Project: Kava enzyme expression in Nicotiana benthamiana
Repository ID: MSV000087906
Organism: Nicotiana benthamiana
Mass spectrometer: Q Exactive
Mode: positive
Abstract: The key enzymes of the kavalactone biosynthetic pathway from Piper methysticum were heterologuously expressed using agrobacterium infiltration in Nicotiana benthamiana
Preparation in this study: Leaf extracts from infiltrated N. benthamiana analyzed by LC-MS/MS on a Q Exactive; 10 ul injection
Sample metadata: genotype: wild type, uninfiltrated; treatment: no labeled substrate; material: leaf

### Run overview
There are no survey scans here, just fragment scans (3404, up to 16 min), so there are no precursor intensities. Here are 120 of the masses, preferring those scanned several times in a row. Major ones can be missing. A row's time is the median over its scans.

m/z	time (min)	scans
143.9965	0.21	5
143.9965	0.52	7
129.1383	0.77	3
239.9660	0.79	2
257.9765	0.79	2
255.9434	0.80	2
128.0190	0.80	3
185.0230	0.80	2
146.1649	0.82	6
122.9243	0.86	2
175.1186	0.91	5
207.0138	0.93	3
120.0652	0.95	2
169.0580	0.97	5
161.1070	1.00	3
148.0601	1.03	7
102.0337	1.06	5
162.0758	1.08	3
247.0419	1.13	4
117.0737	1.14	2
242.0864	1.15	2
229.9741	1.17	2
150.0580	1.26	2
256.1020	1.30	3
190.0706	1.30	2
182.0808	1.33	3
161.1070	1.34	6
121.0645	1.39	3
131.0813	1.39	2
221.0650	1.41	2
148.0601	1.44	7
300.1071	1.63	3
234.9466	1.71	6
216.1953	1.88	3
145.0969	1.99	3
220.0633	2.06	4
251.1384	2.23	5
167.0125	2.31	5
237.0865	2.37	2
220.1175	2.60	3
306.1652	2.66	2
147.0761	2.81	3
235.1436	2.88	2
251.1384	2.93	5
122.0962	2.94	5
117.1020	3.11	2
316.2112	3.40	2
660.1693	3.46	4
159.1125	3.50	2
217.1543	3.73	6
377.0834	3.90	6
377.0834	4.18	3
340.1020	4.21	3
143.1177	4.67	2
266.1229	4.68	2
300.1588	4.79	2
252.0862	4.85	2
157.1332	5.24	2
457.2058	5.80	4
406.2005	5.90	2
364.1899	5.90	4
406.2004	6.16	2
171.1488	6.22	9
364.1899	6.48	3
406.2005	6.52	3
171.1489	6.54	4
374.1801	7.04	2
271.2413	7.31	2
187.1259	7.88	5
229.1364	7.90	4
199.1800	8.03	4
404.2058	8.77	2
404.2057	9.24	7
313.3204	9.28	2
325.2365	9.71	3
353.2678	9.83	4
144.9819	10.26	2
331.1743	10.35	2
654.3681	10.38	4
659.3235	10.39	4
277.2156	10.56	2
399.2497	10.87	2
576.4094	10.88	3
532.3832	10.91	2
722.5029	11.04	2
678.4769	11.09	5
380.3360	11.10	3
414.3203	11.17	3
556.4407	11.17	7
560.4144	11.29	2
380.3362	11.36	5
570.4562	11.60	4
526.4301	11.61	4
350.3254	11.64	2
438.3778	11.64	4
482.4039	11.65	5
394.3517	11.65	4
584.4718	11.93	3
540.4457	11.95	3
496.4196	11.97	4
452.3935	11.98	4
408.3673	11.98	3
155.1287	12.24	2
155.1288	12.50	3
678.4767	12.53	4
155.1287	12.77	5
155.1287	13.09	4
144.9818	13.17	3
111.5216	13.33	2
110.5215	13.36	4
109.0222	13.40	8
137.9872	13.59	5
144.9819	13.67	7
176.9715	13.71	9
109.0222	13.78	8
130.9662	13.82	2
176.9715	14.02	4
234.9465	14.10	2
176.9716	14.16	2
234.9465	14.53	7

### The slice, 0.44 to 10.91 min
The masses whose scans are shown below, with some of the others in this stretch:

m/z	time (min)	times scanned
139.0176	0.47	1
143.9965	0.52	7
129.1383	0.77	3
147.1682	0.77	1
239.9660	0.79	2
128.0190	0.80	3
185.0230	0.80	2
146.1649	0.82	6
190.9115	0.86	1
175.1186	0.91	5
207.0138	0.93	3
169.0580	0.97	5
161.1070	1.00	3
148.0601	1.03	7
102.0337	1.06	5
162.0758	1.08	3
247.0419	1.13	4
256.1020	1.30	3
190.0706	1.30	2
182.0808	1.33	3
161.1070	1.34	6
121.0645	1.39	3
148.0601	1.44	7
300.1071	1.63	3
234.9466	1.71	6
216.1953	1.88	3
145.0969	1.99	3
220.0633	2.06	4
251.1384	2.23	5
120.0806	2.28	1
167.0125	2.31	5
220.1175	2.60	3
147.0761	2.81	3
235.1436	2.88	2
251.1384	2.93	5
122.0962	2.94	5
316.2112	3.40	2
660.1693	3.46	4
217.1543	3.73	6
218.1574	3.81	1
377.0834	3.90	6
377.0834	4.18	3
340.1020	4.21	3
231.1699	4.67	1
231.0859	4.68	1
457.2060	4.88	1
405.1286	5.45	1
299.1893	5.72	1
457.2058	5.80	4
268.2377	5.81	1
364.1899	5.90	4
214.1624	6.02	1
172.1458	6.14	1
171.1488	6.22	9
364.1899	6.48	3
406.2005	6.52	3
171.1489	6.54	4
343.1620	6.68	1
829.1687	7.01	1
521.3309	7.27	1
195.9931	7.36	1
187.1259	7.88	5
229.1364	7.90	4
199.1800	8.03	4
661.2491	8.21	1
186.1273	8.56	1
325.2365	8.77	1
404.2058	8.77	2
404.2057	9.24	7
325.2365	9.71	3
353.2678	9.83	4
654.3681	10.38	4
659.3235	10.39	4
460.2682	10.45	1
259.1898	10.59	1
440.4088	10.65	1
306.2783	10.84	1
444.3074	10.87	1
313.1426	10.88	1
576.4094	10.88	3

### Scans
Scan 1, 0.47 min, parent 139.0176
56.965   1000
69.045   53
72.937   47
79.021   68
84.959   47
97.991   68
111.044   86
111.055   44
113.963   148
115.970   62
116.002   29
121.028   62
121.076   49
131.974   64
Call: Unassigned.

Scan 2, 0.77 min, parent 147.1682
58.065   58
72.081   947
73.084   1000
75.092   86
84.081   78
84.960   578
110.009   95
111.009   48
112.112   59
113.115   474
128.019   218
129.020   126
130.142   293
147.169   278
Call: The ion is C7H20N3+. What was isolated is the M+1 isotope of that ion.

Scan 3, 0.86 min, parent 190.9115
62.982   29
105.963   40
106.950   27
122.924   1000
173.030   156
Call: Probably not a sample metabolite as such: salt cluster ion, C2H2O4NaK2+.

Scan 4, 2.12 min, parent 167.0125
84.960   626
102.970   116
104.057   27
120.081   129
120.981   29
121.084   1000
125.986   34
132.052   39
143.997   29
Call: Reads as inorganic or metal-containing ion. A better scan would help confirm this.

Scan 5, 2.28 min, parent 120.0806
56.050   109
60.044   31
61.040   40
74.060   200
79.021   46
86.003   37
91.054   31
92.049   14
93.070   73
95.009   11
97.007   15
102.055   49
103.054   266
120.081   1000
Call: The ion is C8H10N+. A better scan would help confirm this.
Annotated peaks:
- 120.081 C8H10N+ (precursor)
- 103.054 C8H7+
- 93.070 C7H9+
- 92.049 C6H6N+
- 91.054 C7H7+
- 56.050 C3H6N+

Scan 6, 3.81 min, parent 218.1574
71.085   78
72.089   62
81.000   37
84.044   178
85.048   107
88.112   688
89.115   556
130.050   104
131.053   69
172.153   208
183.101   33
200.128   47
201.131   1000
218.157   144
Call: The ion is C10H21N2O3+. What was isolated is the M+1 isotope of that ion.

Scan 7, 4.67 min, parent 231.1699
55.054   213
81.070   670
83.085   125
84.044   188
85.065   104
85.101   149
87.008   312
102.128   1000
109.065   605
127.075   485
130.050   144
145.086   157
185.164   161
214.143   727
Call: Tentatively 2-amino-5-(hexylamino)-5-oxopentanoic acid, CCCCCCNC(=O)CCC(N)C(=O)O (C11H22N2O3, [M+H]+). Class: Carboxylic acids and derivatives.
Ranked candidates for C11H22N2O3 [M+H]+:
- 61% 2-amino-5-(hexylamino)-5-oxopentanoic acid, CCCCCCNC(=O)CCC(N)C(=O)O
- 39% none of these
Annotated peaks:
- 214.143 C11H20NO3+
- 185.164 C10H21N2O+
- 145.086 C7H13O3+
- 130.050 C5H8NO3+
- 127.075 C7H11O2+
- 109.065 C7H9O+
- 102.128 C6H16N+
- 87.008 C3H3O3+
- 85.101 C6H13+
- 85.065 C5H9O+
- 84.044 C4H6NO+
- 83.085 C6H11+
- 81.070 C6H9+
- 55.054 C4H7+

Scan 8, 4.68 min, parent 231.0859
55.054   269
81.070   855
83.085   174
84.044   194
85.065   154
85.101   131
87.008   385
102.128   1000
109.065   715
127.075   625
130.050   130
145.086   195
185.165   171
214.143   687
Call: The ion is C10H15O6+.
Annotated peaks:
- 145.086 C7H13O3+
- 127.075 C7H11O2+
- 109.065 C7H9O+
- 87.008 C3H3O3+
- 85.101 C6H13+
- 85.065 C5H9O+
- 83.085 C6H11+
- 81.070 C6H9+
- 55.054 C4H7+

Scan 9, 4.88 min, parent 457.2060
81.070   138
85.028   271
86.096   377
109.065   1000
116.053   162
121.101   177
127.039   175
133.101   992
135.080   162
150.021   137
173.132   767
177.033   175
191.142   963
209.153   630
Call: Mass differences fit C12H20O10 to 133.101. Small ions: 173.132 C13H17+, 135.080 C9H11O+, 133.101 C10H13+, 127.039 C6H7O3+, 121.101 C9H13+, 109.065 C7H9O+, 86.096 C5H12N+, 85.028 C4H5O2+, 81.070 C6H9+. Commonly read as 86.096 (leucine or isoleucine immonium), though other structures fit.

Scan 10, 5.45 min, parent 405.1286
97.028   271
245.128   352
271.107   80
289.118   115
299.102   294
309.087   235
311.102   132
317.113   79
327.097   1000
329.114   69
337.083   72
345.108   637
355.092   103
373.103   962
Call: Ion C19H21N2O8+, likely [M+H]+ of C19H20N2O8; structure open.
Annotated peaks:
- 373.103 C18H17N2O7+
- 355.092 C18H15N2O6+
- 345.108 C17H17N2O6+
- 329.114 C17H17N2O5+
- 327.097 C17H15N2O5+
- 317.113 C16H17N2O5+
- 311.102 C17H15N2O4+
- 309.087 C17H13N2O4+
- 299.102 C16H15N2O4+
- 289.118 C15H17N2O4+
- 271.107 C15H15N2O3+
- 245.128 C14H17N2O2+
- 97.028 C5H5O2+

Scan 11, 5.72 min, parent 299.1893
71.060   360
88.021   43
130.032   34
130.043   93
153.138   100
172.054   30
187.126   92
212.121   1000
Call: Ion C14H27N4OS+, likely [M+H]+ of C14H26N4OS; structure open.
Annotated peaks:
- 212.121 C10H18N3S+
- 187.126 C9H19N2S+
- 153.138 C9H17N2+
- 130.043 C4H8N3S+
- 88.021 C3H6NS+
- 71.060 C3H7N2+

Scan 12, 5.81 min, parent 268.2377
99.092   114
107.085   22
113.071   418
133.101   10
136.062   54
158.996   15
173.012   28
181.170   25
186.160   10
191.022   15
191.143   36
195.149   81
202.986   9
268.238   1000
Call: Tentative formulas, best first: C15H30N3O+, score 0.69. Under C15H30N3O+: peaks explained: 195.149 C11H19N2O+, 181.170 C11H21N2+, 113.071 C5H9N2O+, 107.085 C8H11+, 99.092 C5H11N2+.

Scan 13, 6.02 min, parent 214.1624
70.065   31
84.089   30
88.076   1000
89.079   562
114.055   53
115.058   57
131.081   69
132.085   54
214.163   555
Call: Unknown.

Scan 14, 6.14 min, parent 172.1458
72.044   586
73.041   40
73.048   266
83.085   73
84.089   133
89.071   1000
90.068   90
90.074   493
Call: Small ions: 89.071 C3H9N2O+, 83.085 C6H11+, 72.044 C3H6NO+.

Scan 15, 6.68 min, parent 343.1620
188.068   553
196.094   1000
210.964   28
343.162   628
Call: Ion C17H24N2NaO4+, likely [M+Na]+ of C17H24N2O4; structure open.
Annotated peaks:
- 343.162 C17H24N2NaO4+ (precursor)
- 196.094 C8H15NNaO3+
- 188.068 C9H11NNaO2+

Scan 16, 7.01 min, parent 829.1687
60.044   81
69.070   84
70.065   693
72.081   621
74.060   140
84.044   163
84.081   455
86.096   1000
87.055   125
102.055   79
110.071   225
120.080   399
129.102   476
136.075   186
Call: Small ions: 136.075 C8H10NO+, 129.102 C6H13N2O+, 120.080 C8H10N+, 110.071 C5H8N3+, 102.055 C4H8NO2+, 87.055 C3H7N2O+, 86.096 C5H12N+, 84.081 C5H10N+, 84.044 C4H6NO+, 74.060 C3H8NO+, 72.081 C4H10N+, 70.065 C4H8N+, 69.070 C5H9+, 60.044 C2H6NO+. Commonly read as 136.075 (tyrosine immonium), 120.080 (phenylalanine immonium), 110.071 (histidine immonium), though other structures fit.

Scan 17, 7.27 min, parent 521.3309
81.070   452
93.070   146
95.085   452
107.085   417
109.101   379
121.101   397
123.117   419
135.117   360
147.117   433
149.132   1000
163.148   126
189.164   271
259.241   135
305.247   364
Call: Tentative formulas, best first: C26H49O10+, score 0.80. The first would be C26H48O10 as [M+H]+. Under C26H49O10+: fragments: 259.241 C19H31+, 189.164 C14H21+, 163.148 C12H19+, 149.132 C11H17+, 147.117 C11H15+, 135.117 C10H15+, 123.117 C9H15+, 121.101 C9H13+, 109.101 C8H13+, 107.085 C8H11+, 95.085 C7H11+, 93.070 C7H9+, 81.070 C6H9+.

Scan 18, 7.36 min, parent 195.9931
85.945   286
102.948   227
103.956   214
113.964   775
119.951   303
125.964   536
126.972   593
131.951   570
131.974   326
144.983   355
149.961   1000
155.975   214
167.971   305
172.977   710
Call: Reads as inorganic or metal-containing ion.

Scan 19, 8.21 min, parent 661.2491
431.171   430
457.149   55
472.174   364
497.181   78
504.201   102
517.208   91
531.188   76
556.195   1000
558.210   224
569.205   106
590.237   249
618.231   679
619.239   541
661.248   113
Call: Mass differences fit C2H2O to 619.239. Tentative formulas, best first: C34H37N4O10+, score 0.11.

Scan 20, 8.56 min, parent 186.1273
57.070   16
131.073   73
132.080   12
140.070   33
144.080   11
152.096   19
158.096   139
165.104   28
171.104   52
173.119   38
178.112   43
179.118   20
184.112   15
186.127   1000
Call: Ion C13H16N+, likely [M+H]+ of C13H15N; structure open.
Annotated peaks:
- 186.127 C13H16N+ (precursor)
- 173.119 C12H15N+•
- 171.104 C12H13N+•
- 158.096 C11H12N+
- 144.080 C10H10N+
- 132.080 C9H10N+
- 131.073 C9H9N+•
- 57.070 C4H9+

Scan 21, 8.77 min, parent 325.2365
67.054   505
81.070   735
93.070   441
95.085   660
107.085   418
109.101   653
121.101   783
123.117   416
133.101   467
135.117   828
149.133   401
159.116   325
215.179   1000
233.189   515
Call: Probably MG 16:3, C19H32O4, as [M+H]+.
Annotated peaks:
- 233.189 C16H25O+
- 215.179 C16H23+
- 159.116 C12H15+
- 149.133 C11H17+
- 135.117 C10H15+
- 133.101 C10H13+
- 123.117 C9H15+
- 121.101 C9H13+
- 109.101 C8H13+
- 107.085 C8H11+
- 95.085 C7H11+
- 93.070 C7H9+
- 81.070 C6H9+
- 67.054 C5H7+

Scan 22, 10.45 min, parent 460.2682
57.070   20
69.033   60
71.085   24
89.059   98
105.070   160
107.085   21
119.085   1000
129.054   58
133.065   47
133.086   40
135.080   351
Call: Tentative formulas, best first: C26H38NO6+, score 0.81. Under C26H38NO6+: peaks explained: 135.080 C9H11O+, 133.065 C9H9O+, 129.054 C6H9O3+, 119.085 C9H11+, 105.070 C8H9+, 69.033 C4H5O+. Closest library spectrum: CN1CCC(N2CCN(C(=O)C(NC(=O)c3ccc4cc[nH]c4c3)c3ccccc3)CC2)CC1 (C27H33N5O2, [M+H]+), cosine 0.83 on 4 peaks; too weak to name it.

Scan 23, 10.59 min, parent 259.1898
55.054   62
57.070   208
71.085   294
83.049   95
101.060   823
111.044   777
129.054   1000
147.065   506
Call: [M+H]+ of C14H26O4; probably Mono(2-ethylhexyl) adipate, CCCCC(CC)COC(=O)CCCCC(=O)O or a near isomer. Class: Fatty Acyls.
Ranked candidates for C14H26O4 [M+H]+:
- 40% Mono(2-ethylhexyl) adipate, CCCCC(CC)COC(=O)CCCCC(=O)O
- 4% Diisobutyl adipate, CC(C)COC(=O)CCCCC(=O)OCC(C)C
- 56% none of these
Annotated peaks:
- 147.065 C6H11O4+
- 129.054 C6H9O3+
- 111.044 C6H7O2+
- 101.060 C5H9O2+
- 83.049 C5H7O+
- 71.085 C5H11+
- 57.070 C4H9+
- 55.054 C4H7+

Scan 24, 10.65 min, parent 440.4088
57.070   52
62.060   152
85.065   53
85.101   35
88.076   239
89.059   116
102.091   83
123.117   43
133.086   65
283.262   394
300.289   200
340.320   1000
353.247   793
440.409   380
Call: Ion C27H54NO3+, likely [M+H]+ of C27H53NO3; structure open.
Ranked candidates for C27H53NO3 [M+H]+:
- 15% CCCCCCCCCCCCCCCC(=O)OCCN1C(C)(C)CC(O)CC1(C)C (in silico)
- 85% none of these
Annotated peaks:
- 440.409 C27H54NO3+ (precursor)
- 340.320 C21H42NO2+
- 300.289 C18H38NO2+
- 283.262 C18H35O2+
- 123.117 C9H15+
- 102.091 C5H12NO+
- 88.076 C4H10NO+
- 85.065 C5H9O+
- 62.060 C2H8NO+
- 57.070 C4H9+

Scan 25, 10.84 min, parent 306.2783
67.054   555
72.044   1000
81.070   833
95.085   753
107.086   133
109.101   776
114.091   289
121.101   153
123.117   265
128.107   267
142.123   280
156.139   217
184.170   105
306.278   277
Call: A weak lead: FA 18:3 amide of dimethylamine, C20H35NO, [M+H]+.
Annotated peaks:
- 306.278 C20H36NO+ (precursor)
- 184.170 C11H22NO+
- 156.139 C9H18NO+
- 142.123 C8H16NO+
- 128.107 C7H14NO+
- 123.117 C9H15+
- 121.101 C9H13+
- 114.091 C6H12NO+
- 109.101 C8H13+
- 107.086 C8H11+
- 95.085 C7H11+
- 81.070 C6H9+
- 72.044 C3H6NO+
- 67.054 C5H7+

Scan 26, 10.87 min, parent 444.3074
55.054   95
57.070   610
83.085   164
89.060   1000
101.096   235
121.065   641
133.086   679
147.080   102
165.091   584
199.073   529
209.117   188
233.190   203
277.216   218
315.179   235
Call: Small ions: 165.091 C10H13O2+, 133.086 C6H13O3+, 121.065 C8H9O+, 101.096 C6H13O+, 89.060 C4H9O2+, 83.085 C6H11+, 57.070 C4H9+, 55.054 C4H7+. Commonly read as 133.086 (polyethylene glycol unit), 89.060 (polyethylene glycol unit), though other structures fit.

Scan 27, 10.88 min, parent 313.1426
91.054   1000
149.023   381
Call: [M+H]+ of C19H20O4; probably Benzyl butyl phthalate, CCCCOC(=O)c1ccccc1C(=O)OCc1ccccc1 or a near isomer. Class: Benzene and substituted derivatives.
Annotated peaks:
- 149.023 C8H5O3+
- 91.054 C7H7+

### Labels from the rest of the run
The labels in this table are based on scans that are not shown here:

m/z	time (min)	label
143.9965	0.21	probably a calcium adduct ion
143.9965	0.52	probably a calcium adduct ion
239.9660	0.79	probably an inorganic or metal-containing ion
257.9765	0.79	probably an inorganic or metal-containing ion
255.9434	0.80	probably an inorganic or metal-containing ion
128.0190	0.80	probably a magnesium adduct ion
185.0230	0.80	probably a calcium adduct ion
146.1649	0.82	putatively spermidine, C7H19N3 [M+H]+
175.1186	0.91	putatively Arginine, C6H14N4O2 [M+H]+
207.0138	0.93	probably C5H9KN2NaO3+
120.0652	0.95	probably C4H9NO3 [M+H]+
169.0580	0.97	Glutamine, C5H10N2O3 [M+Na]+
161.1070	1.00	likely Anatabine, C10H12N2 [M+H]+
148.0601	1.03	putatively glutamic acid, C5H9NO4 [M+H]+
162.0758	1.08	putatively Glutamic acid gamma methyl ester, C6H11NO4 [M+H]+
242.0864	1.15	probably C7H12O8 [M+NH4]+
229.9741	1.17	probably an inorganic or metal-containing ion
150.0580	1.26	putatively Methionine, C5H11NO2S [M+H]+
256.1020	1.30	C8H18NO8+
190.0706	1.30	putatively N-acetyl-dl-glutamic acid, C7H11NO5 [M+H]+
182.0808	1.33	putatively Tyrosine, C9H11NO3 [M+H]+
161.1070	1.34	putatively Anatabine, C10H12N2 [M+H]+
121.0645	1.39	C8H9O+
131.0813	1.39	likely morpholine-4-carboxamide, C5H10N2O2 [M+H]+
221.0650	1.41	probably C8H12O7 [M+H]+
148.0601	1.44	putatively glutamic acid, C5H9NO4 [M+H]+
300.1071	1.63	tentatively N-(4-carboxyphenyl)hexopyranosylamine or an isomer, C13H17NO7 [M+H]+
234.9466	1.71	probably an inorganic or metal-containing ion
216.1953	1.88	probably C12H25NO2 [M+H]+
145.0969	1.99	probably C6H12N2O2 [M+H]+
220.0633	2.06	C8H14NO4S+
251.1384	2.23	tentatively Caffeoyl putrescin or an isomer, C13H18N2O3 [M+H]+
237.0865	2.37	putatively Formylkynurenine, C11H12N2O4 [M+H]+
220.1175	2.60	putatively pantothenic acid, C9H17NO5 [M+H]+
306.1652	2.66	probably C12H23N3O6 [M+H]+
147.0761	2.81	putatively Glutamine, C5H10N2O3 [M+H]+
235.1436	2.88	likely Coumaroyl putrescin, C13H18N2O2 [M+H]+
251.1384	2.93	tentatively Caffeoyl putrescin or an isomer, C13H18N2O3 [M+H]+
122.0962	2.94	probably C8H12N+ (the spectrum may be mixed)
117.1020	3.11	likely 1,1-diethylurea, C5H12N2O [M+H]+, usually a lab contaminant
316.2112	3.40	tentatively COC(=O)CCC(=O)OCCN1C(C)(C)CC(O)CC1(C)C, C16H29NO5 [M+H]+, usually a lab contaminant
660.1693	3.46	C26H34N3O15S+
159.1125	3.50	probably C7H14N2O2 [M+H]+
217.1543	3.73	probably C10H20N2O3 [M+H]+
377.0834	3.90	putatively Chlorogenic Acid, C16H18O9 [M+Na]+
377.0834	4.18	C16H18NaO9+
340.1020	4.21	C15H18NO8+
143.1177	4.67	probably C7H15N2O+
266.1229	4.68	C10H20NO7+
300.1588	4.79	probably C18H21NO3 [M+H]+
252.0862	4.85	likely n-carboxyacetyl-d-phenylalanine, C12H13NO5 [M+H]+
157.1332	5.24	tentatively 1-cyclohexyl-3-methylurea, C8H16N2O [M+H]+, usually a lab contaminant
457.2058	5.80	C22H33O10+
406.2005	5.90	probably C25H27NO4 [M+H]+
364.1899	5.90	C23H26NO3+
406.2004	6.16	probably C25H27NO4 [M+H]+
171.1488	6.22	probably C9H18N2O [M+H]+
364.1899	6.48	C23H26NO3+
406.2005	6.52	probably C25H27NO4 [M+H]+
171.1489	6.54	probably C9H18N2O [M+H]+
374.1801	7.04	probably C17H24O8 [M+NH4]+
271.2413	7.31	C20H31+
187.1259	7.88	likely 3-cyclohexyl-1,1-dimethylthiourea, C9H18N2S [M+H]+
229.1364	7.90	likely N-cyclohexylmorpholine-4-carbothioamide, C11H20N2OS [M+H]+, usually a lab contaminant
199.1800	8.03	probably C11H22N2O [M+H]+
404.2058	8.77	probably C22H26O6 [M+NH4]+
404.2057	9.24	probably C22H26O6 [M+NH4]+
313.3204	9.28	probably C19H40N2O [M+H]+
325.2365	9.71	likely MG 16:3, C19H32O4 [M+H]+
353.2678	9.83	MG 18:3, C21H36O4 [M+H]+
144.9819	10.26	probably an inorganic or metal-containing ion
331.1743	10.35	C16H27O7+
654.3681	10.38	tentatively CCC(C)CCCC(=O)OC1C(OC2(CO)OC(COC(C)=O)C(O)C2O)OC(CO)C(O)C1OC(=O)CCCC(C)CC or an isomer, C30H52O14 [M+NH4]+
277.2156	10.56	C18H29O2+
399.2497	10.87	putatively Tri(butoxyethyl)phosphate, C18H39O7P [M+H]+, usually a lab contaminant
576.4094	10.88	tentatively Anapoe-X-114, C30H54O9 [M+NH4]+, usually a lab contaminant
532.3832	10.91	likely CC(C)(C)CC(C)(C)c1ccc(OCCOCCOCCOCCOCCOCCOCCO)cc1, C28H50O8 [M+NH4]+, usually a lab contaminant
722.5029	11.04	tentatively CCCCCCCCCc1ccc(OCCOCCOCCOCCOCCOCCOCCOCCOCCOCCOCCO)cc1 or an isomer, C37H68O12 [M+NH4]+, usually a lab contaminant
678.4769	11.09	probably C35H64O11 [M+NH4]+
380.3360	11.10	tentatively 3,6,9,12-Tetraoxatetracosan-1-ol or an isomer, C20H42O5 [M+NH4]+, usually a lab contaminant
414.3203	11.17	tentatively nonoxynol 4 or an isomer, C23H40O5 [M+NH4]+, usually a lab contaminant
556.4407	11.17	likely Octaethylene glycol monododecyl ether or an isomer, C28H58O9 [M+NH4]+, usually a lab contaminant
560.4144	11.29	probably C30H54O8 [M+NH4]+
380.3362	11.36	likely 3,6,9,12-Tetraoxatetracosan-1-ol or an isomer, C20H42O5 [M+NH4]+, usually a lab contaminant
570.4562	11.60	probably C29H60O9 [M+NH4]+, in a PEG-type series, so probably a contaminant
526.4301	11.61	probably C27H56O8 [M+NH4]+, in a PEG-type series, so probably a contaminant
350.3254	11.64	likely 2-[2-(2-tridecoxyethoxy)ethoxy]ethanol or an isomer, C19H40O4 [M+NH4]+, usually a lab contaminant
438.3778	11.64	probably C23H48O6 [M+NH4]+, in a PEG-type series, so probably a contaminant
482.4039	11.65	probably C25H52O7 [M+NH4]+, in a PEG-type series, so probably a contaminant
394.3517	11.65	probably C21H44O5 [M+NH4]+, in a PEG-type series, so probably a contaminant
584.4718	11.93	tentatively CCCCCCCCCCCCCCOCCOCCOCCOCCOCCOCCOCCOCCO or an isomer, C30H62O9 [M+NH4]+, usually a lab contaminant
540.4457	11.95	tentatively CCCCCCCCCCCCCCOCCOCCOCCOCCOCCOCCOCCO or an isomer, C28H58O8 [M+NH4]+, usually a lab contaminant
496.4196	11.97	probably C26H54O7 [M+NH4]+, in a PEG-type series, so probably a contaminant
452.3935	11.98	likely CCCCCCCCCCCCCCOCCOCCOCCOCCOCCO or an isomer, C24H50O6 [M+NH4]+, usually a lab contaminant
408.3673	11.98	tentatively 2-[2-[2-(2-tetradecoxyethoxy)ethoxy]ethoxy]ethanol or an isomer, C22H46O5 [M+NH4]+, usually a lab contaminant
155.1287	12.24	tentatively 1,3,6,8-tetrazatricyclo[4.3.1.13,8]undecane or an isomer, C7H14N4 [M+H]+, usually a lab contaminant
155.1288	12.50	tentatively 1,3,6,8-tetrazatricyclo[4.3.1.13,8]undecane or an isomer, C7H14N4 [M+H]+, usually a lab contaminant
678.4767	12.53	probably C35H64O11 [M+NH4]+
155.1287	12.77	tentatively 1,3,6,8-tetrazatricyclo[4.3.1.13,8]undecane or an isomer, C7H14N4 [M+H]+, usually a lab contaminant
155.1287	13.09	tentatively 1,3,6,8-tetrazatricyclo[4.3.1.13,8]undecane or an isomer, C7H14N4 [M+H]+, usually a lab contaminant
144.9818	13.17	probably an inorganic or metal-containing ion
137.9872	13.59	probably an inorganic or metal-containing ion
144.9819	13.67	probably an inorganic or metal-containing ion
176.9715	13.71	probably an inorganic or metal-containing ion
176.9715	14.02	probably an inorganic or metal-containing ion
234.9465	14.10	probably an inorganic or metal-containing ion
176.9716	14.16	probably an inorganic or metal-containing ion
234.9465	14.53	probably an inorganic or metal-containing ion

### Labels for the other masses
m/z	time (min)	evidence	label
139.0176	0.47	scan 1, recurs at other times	no label (perhaps background, or a peak's tail)
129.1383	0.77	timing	probably [M+H-NH3]+ of the molecule that gives 146.1649 (putatively spermidine)
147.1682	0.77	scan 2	perhaps an isotope peak of C7H20N3+
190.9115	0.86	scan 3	probably a salt cluster ion
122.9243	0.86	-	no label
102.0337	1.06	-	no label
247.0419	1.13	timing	probably [M+Na]+ of the molecule that gives 242.0864 (C7H12O8)
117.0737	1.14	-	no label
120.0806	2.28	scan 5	probably C8H10N+
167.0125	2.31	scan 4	probably an inorganic or metal-containing ion
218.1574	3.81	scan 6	perhaps an isotope peak of C10H21N2O3+
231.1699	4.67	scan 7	tentatively 2-amino-5-(hexylamino)-5-oxopentanoic acid, C11H22N2O3 [M+H]+
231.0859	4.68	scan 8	C10H15O6+
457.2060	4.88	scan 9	no label
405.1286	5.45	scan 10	probably C19H20N2O8 [M+H]+
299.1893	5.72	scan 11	probably C14H26N4OS [M+H]+
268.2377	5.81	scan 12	no label
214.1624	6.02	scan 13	no label
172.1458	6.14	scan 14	no label
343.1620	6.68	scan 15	probably C17H24N2O4 [M+Na]+
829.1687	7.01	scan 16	no label
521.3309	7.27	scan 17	no label
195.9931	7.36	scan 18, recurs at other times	probably an inorganic or metal-containing ion (perhaps background, or a peak's tail)
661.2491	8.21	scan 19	no label
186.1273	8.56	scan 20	probably C13H15N [M+H]+
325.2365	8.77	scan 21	likely MG 16:3, C19H32O4 [M+H]+
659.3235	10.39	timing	probably [M+Na]+ of the molecule that gives 654.3681 (C30H52O14)
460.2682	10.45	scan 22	no label
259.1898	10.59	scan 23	likely Mono(2-ethylhexyl) adipate or an isomer, C14H26O4 [M+H]+, usually a lab contaminant
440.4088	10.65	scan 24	probably C27H53NO3 [M+H]+
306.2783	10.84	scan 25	tentatively FA 18:3 amide of dimethylamine, C20H35NO [M+H]+
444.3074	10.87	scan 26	no label
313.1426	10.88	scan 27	likely Benzyl butyl phthalate or an isomer, C19H20O4 [M+H]+, usually a lab contaminant
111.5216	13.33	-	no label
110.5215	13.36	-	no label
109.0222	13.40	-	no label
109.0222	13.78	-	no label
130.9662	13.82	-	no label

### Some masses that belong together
- At 0.82 min, 2 masses probably come from one molecule, putatively spermidine (C7H19N3): 146.1649 [M+H]+ and 129.1383 [M+H-NH3]+.
- At 1.15 min, 2 masses probably come from one molecule, C7H12O8: 242.0864 [M+NH4]+ and 247.0419 [M+Na]+.
- At 10.38 min, 2 masses probably come from one molecule, tentatively CCC(C)CCCC(=O)OC1C(OC2(CO)OC(COC(C)=O)C(O)C2O)OC(CO)C(O)C1OC(=O)CCCC(C)CC or an isomer (C30H52O14): 654.3681 [M+NH4]+ and 659.3235 [M+Na]+.